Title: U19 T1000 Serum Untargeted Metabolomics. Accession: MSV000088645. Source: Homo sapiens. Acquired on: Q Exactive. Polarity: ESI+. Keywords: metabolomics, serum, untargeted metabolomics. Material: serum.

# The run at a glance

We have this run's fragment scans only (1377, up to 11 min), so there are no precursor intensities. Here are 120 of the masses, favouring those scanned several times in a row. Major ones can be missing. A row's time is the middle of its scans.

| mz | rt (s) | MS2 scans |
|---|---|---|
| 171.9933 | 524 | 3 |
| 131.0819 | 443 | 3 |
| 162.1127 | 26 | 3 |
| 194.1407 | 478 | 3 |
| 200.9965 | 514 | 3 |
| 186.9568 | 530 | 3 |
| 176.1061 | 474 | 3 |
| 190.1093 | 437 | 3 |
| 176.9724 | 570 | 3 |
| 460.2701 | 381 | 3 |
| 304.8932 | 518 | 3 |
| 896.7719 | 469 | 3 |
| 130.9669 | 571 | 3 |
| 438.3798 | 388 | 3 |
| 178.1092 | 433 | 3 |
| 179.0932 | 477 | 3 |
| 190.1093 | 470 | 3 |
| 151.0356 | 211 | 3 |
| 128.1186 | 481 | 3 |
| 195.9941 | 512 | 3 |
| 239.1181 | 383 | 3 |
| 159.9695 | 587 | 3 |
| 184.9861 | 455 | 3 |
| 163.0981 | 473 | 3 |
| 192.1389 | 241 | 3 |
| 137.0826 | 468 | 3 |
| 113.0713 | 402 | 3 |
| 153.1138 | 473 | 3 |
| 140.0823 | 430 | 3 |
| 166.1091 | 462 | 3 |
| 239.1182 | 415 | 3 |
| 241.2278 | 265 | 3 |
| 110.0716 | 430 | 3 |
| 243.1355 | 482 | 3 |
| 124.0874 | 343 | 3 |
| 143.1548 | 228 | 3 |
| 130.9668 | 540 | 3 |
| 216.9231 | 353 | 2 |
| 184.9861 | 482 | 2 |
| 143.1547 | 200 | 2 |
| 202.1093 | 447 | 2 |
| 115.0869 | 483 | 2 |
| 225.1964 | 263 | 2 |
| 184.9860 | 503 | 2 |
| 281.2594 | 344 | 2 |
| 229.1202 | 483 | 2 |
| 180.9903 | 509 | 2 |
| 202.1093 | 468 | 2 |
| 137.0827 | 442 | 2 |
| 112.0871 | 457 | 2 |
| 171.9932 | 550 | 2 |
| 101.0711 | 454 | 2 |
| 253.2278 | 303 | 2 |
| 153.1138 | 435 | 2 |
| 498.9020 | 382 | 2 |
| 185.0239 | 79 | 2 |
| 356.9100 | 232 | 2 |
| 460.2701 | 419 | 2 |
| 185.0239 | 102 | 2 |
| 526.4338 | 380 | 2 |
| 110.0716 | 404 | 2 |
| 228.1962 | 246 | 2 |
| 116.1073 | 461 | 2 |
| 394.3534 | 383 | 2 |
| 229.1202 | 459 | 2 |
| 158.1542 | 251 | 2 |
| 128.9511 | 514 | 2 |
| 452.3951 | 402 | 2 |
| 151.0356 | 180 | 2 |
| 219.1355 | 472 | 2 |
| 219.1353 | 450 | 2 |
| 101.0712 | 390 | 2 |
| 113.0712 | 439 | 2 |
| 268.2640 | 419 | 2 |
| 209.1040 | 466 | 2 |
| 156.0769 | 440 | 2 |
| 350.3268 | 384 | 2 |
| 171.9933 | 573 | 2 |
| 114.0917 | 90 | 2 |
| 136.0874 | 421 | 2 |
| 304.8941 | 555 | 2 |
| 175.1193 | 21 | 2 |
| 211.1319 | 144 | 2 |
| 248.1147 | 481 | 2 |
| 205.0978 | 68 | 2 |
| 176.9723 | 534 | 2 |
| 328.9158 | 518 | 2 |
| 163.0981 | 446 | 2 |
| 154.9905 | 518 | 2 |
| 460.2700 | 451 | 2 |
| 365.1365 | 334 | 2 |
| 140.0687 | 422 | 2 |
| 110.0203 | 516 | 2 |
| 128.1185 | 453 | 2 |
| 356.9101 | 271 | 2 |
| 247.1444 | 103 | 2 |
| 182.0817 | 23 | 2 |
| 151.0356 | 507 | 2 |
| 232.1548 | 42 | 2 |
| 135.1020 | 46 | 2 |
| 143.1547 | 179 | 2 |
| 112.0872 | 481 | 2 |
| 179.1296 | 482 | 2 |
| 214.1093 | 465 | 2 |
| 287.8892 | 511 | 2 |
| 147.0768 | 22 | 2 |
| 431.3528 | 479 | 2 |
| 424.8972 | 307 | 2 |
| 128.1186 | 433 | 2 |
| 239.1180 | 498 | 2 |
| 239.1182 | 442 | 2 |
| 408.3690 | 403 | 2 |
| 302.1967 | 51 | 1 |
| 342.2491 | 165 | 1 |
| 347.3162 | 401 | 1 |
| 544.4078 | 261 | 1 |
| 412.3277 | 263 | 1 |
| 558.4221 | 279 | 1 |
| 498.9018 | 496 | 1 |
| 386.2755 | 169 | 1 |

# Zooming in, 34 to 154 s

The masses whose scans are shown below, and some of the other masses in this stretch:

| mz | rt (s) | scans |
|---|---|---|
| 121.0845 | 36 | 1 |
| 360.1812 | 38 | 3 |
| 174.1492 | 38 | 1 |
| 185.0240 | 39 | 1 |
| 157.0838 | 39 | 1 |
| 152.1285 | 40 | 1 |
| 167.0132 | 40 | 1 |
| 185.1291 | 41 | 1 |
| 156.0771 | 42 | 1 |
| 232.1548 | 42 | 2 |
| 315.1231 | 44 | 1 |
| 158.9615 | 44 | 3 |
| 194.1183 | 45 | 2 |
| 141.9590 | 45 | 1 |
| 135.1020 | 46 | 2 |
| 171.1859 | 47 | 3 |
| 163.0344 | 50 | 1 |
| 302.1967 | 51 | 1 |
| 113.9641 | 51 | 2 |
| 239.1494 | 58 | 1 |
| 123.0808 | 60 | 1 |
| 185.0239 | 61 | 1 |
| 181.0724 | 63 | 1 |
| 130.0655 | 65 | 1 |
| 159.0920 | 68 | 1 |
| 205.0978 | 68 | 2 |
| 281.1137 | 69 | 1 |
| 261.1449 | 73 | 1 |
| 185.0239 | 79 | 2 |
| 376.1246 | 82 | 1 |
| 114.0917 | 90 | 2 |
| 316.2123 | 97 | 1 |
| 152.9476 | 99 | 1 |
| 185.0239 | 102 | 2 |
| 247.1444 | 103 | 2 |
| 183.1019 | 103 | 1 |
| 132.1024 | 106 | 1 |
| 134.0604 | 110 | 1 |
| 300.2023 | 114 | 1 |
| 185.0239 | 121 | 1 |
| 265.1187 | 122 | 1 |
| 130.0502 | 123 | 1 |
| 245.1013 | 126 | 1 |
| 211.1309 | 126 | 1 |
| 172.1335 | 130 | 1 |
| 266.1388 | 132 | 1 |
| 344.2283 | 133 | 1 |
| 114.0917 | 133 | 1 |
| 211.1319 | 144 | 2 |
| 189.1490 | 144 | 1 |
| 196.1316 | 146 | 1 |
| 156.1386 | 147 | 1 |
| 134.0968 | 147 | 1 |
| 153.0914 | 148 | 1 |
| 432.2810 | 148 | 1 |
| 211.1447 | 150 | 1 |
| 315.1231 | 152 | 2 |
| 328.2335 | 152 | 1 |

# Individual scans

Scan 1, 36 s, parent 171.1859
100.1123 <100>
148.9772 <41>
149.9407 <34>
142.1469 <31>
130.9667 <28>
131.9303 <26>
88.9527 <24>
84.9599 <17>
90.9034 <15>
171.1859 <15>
The ion is C10H23N2+. A better scan would help confirm this. Much of the strong signal is not assigned to this ion.

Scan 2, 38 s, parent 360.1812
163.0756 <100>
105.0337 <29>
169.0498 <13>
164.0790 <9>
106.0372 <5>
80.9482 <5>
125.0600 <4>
Tentatively Di(propylene glycol) dibenzoate, CC(COCC(C)OC(=O)c1ccccc1)OC(=O)c1ccccc1 (C20H22O5, [M+NH4]+).
Peaks: 105.0337 C7H5O+ | 125.0600 C7H9O2+ | 163.0756 C10H11O2+ | 169.0498 C8H9O4+
Structure candidates for C20H22O5 [M+NH4]+, most likely first: Di(propylene glycol) dibenzoate, CC(COCC(C)OC(=O)c1ccccc1)OC(=O)c1ccccc1 (54%) | 2-(2-benzoyloxypropoxy)propyl benzoate, CC(COC(=O)c1ccccc1)OCC(C)OC(=O)c1ccccc1 (14%) | 2-(1-benzoyloxypropan-2-yloxy)propyl benzoate, CC(COC(=O)c1ccccc1)OC(C)COC(=O)c1ccccc1 (6%) | 3-(3-benzoyloxypropoxy)propyl benzoate, O=C(OCCCOCCCOC(=O)c1ccccc1)c1ccccc1 (4%) | other (22%)

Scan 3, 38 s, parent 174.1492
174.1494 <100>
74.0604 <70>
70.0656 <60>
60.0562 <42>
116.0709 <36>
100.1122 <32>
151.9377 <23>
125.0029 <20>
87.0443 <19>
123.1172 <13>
C9H20NO2+; most likely C9H19NO2 as [M+H]+. No structure assigned.
Peaks: 70.0656 C4H8N+ | 74.0604 C3H8NO+ | 87.0443 C4H7O2+ loss of C5H13N | 100.1122 C6H14N+ loss of C3H6O2 | 116.0709 C5H10NO2+ loss of C4H10 | 174.1494 C9H20NO2+ precursor

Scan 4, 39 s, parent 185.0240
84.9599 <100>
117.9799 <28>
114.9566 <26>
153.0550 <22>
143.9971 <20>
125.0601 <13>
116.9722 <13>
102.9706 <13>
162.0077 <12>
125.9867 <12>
Reads as inorganic or metal-containing ion. A better scan would help confirm this.

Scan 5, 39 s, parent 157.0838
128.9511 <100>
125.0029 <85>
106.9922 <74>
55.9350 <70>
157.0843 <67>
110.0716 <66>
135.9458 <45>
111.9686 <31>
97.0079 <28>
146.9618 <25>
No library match. No confident formula. Low-mass fragments fit 110.0716 C5H8N3+. Often a marker: 110.0716 (histidine immonium); isomers are possible.

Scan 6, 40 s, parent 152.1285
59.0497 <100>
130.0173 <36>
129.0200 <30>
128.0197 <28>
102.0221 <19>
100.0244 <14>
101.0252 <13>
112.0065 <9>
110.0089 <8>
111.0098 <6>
C6H18NO3+; most likely C6H14O3 as [M+NH4]+. No structure assigned. Much of the strong signal is not assigned to this ion.

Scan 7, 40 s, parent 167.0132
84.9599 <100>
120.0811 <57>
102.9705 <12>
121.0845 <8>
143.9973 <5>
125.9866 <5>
Probably not a sample metabolite as such: calcium adduct ion, CaC5H7N2O2+.

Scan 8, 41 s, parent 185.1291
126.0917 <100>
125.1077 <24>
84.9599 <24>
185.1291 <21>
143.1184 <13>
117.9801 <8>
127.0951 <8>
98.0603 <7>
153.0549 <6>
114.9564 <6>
Tentatively N-[3-(2-oxopyrrolidin-1-yl)propyl]acetamide, CC(=O)NCCCN1CCCC1=O (C9H16N2O2, [M+H]+).
Peaks: 98.0603 C5H8NO+ loss of C4H9NO | 125.1077 C7H13N2+ loss of C2H4O2 | 126.0917 C7H12NO+ loss of C2H5NO | 143.1184 C7H15N2O+ loss of C2H2O | 185.1291 C9H17N2O2+ precursor
Structure candidates for C9H16N2O2 [M+H]+, most likely first: N-[3-(2-oxopyrrolidin-1-yl)propyl]acetamide, CC(=O)NCCCN1CCCC1=O (51%) | other (49%)

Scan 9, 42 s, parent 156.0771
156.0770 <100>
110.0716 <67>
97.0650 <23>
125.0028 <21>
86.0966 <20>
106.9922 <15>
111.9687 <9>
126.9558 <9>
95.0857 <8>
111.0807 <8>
Tentatively histidine, NC(Cc1c[nH]cn1)C(=O)O (C6H9N3O2, [M+H]+).

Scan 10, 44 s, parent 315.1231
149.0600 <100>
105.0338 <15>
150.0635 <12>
Tentatively Diethylene glycol dibenzoate, O=C(OCCOCCOC(=O)c1ccccc1)c1ccccc1 (C18H18O5, [M+H]+).
Peaks: 105.0338 C7H5O+ | 149.0600 C9H9O2+
Structure candidates for C18H18O5 [M+H]+, most likely first: Diethylene glycol dibenzoate, O=C(OCCOCCOC(=O)c1ccccc1)c1ccccc1 (68%) | other (32%)

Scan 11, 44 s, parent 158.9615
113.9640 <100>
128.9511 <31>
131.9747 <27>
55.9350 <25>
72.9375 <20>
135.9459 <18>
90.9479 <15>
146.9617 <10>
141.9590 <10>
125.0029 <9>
Reads as salt cluster ion.

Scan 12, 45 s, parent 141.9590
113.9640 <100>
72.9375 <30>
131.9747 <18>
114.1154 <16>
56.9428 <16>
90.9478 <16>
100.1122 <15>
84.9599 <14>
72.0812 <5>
Reads as inorganic or metal-containing ion.

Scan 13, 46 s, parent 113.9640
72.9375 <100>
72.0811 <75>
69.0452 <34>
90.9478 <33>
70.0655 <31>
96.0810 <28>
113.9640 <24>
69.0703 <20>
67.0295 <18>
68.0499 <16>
Probably not a sample metabolite as such: iron adduct ion, FeC2H4NO+. A better scan would help confirm this.

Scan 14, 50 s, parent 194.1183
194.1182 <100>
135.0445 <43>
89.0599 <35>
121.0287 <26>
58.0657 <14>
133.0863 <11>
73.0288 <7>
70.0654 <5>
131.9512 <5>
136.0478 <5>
Tentative composition C11H16NO2+.
Peaks: 58.0657 C3H8N+ | 70.0654 C4H8N+ | 73.0288 C3H5O2+ | 121.0287 C7H5O2+ loss of C4H11N | 135.0445 C8H7O2+ loss of C3H9N | 194.1182 C11H16NO2+ precursor
Structure candidates for C11H16NO2 [M]+, most likely first: (3-carboxyphenyl)methyl-trimethylazanium, C[N+](C)(C)Cc1cccc(C(=O)O)c1 (39%) | (4-carboxyphenyl)methyl-trimethylazanium, C[N+](C)(C)Cc1ccc(C(=O)O)cc1 (5%) | other (56%)

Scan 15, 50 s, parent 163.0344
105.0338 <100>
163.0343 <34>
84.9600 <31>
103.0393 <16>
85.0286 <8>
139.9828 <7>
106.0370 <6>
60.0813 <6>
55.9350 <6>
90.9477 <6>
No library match. No confident formula. Low-mass fragments fit 85.0286 C4H5O2+.

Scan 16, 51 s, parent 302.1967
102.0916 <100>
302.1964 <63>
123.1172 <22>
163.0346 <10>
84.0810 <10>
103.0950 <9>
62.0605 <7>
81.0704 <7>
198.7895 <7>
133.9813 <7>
Tentatively CC1(C)CC(OC(=O)CCC(=O)O)CC(C)(C)N1CCO (C15H27NO5, [M+H]+).
Peaks: 62.0605 C2H8NO+ | 81.0704 C6H9+ | 84.0810 C5H10N+ | 102.0916 C5H12NO+ | 123.1172 C9H15+ | 302.1964 C15H28NO5+ precursor
Structure candidates for C15H27NO5 [M+H]+, most likely first: CC1(C)CC(OC(=O)CCC(=O)O)CC(C)(C)N1CCO (62%) | CC1(C)CC(O)CC(C)(C)N1CCOC(=O)CCC(=O)O (5%) | CCON1C(C)(C)CC(OC(=O)CCC(=O)O)CC1(C)C (4%) | CC(O)N1C(C)(C)CC(OC(=O)CCC(=O)O)CC1(C)C (3%) | other (26%)

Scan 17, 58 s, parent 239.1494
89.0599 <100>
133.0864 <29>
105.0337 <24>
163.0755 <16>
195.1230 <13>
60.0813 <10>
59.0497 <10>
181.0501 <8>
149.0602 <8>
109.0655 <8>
Tentatively pentaethylene glycol, OCCOCCOCCOCCOCCO or a related isomer (C10H22O6, [M+H]+). A better scan would help confirm this.
Peaks: 59.0497 C3H7O+ | 89.0599 C4H9O2+ | 105.0337 C7H5O+ | 109.0655 C7H9O+ | 133.0864 C6H13O3+ | 195.1230 C8H19O5+ loss of C2H4O
Structure candidates for C10H22O6 [M+H]+, most likely first: pentaethylene glycol, OCCOCCOCCOCCOCCO (42%) | other (58%)

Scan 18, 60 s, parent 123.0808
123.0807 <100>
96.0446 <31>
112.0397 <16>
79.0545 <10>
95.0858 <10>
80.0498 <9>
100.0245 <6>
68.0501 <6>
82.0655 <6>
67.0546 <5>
The ion is C8H11O+. A better scan would help confirm this.

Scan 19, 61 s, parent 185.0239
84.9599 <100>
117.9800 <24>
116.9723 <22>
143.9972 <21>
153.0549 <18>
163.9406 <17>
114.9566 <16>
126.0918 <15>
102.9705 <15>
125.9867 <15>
Reads as inorganic or metal-containing ion.

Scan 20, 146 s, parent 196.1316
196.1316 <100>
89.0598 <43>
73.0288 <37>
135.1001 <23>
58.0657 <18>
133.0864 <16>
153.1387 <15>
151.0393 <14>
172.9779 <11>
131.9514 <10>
Tentative composition C9H19NNaO2+. This ion alone may not settle the call.

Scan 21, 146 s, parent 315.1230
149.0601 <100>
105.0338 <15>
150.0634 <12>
Tentatively Diethylene glycol dibenzoate, O=C(OCCOCCOC(=O)c1ccccc1)c1ccccc1 (C18H18O5, [M+H]+).
Peaks: 105.0338 C7H5O+ | 149.0601 C9H9O2+
Structure candidates for C18H18O5 [M+H]+, most likely first: Diethylene glycol dibenzoate, O=C(OCCOCCOC(=O)c1ccccc1)c1ccccc1 (68%) | other (32%)

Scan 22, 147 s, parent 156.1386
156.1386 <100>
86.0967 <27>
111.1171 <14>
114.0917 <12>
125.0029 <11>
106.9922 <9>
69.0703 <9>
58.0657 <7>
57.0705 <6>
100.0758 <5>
Probably FA 9:1 amide, C9H17NO, as [M+H]+.
Peaks: 57.0705 C4H9+ loss of C5H9NO | 58.0657 C3H8N+ loss of C6H10O | 69.0703 C5H9+ loss of C4H9NO | 86.0967 C5H12N+ loss of C4H6O | 100.0758 C5H10NO+ loss of C4H8 | 111.1171 C8H15+ loss of CH3NO | 114.0917 C6H12NO+ loss of C3H6 | 156.1386 C9H18NO+ precursor

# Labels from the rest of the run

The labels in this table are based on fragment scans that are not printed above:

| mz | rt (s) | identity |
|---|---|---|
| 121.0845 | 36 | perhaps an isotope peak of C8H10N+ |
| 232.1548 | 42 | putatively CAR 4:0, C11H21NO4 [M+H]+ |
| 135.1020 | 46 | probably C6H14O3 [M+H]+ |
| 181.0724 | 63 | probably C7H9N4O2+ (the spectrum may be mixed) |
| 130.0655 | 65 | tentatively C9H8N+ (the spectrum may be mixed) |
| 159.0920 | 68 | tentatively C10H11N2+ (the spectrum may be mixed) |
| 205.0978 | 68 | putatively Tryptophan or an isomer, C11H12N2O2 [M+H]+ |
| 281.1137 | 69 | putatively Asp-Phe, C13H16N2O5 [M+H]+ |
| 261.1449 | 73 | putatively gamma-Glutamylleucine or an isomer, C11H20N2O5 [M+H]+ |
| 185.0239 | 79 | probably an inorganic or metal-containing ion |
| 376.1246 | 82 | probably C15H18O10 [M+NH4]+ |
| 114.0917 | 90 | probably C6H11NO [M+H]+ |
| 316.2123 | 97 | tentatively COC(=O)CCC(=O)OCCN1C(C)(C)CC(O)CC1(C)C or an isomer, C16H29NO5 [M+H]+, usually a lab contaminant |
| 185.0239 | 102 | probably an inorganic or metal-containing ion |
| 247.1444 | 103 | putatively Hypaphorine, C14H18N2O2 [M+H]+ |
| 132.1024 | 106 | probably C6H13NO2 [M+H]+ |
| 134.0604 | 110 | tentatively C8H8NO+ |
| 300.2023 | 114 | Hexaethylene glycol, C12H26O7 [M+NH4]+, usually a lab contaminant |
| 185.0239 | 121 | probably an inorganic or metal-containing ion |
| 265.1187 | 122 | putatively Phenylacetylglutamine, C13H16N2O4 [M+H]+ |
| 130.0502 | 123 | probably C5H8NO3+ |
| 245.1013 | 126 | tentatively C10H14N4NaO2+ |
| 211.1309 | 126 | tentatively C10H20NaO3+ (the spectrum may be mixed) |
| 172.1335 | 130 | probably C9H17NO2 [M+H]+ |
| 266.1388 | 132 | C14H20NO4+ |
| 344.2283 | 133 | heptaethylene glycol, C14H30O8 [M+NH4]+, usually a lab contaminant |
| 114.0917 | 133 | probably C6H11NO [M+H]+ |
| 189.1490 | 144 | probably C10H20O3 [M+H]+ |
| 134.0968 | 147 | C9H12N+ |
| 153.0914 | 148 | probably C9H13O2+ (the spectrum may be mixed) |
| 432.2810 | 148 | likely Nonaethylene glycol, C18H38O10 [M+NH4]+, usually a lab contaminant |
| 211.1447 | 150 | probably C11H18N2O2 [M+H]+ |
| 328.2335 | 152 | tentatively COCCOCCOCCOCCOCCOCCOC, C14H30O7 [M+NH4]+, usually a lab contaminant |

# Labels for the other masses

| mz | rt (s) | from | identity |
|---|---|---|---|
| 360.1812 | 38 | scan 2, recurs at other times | tentatively Di(propylene glycol) dibenzoate, C20H22O5 [M+NH4]+, usually a lab contaminant (perhaps background, or a peak's tail) |
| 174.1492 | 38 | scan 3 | probably C9H19NO2 [M+H]+ |
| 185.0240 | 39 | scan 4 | probably an inorganic or metal-containing ion |
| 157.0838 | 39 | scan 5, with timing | probably [M+Na]+ of the molecule that gives 152.1285 (C6H14O3) |
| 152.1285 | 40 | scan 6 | probably C6H14O3 [M+NH4]+ (the spectrum may be mixed) |
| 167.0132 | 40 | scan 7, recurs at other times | probably a calcium adduct ion (perhaps background, or a peak's tail) |
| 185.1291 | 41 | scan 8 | tentatively N-[3-(2-oxopyrrolidin-1-yl)propyl]acetamide, C9H16N2O2 [M+H]+ |
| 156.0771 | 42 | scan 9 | tentatively histidine, C6H9N3O2 [M+H]+ |
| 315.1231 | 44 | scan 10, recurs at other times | tentatively Diethylene glycol dibenzoate, C18H18O5 [M+H]+, usually a lab contaminant (perhaps background, or a peak's tail) |
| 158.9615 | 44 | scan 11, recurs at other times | probably a salt cluster ion (perhaps background, or a peak's tail) |
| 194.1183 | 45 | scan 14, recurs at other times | tentatively C11H16NO2+ (perhaps background, or a peak's tail) |
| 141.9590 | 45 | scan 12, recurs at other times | probably an inorganic or metal-containing ion (perhaps background, or a peak's tail) |
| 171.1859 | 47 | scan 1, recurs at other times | probably C10H23N2+ (the spectrum may be mixed) (perhaps background, or a peak's tail) |
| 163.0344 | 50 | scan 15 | not assigned |
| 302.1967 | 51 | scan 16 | tentatively CC1(C)CC(OC(=O)CCC(=O)O)CC(C)(C)N1CCO, C15H27NO5 [M+H]+, usually a lab contaminant |
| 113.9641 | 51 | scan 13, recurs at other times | probably an iron adduct ion (perhaps background, or a peak's tail) |
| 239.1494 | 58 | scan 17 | tentatively pentaethylene glycol or an isomer, C10H22O6 [M+H]+, usually a lab contaminant |
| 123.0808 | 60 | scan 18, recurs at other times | probably C8H11O+ (perhaps background, or a peak's tail) |
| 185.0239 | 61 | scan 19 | probably an inorganic or metal-containing ion |
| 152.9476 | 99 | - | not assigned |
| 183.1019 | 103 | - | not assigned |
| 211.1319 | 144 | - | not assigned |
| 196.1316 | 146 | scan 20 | tentatively C9H19NNaO2+ |
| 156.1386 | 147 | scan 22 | likely FA 9:1 amide, C9H17NO [M+H]+ |
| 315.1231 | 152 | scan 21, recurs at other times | tentatively Diethylene glycol dibenzoate, C18H18O5 [M+H]+, usually a lab contaminant (perhaps background, or a peak's tail) |

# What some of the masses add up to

- At 40 s, 2 masses probably come from one molecule, C6H14O3: 152.1285 [M+NH4]+ and 157.0838 [M+Na]+.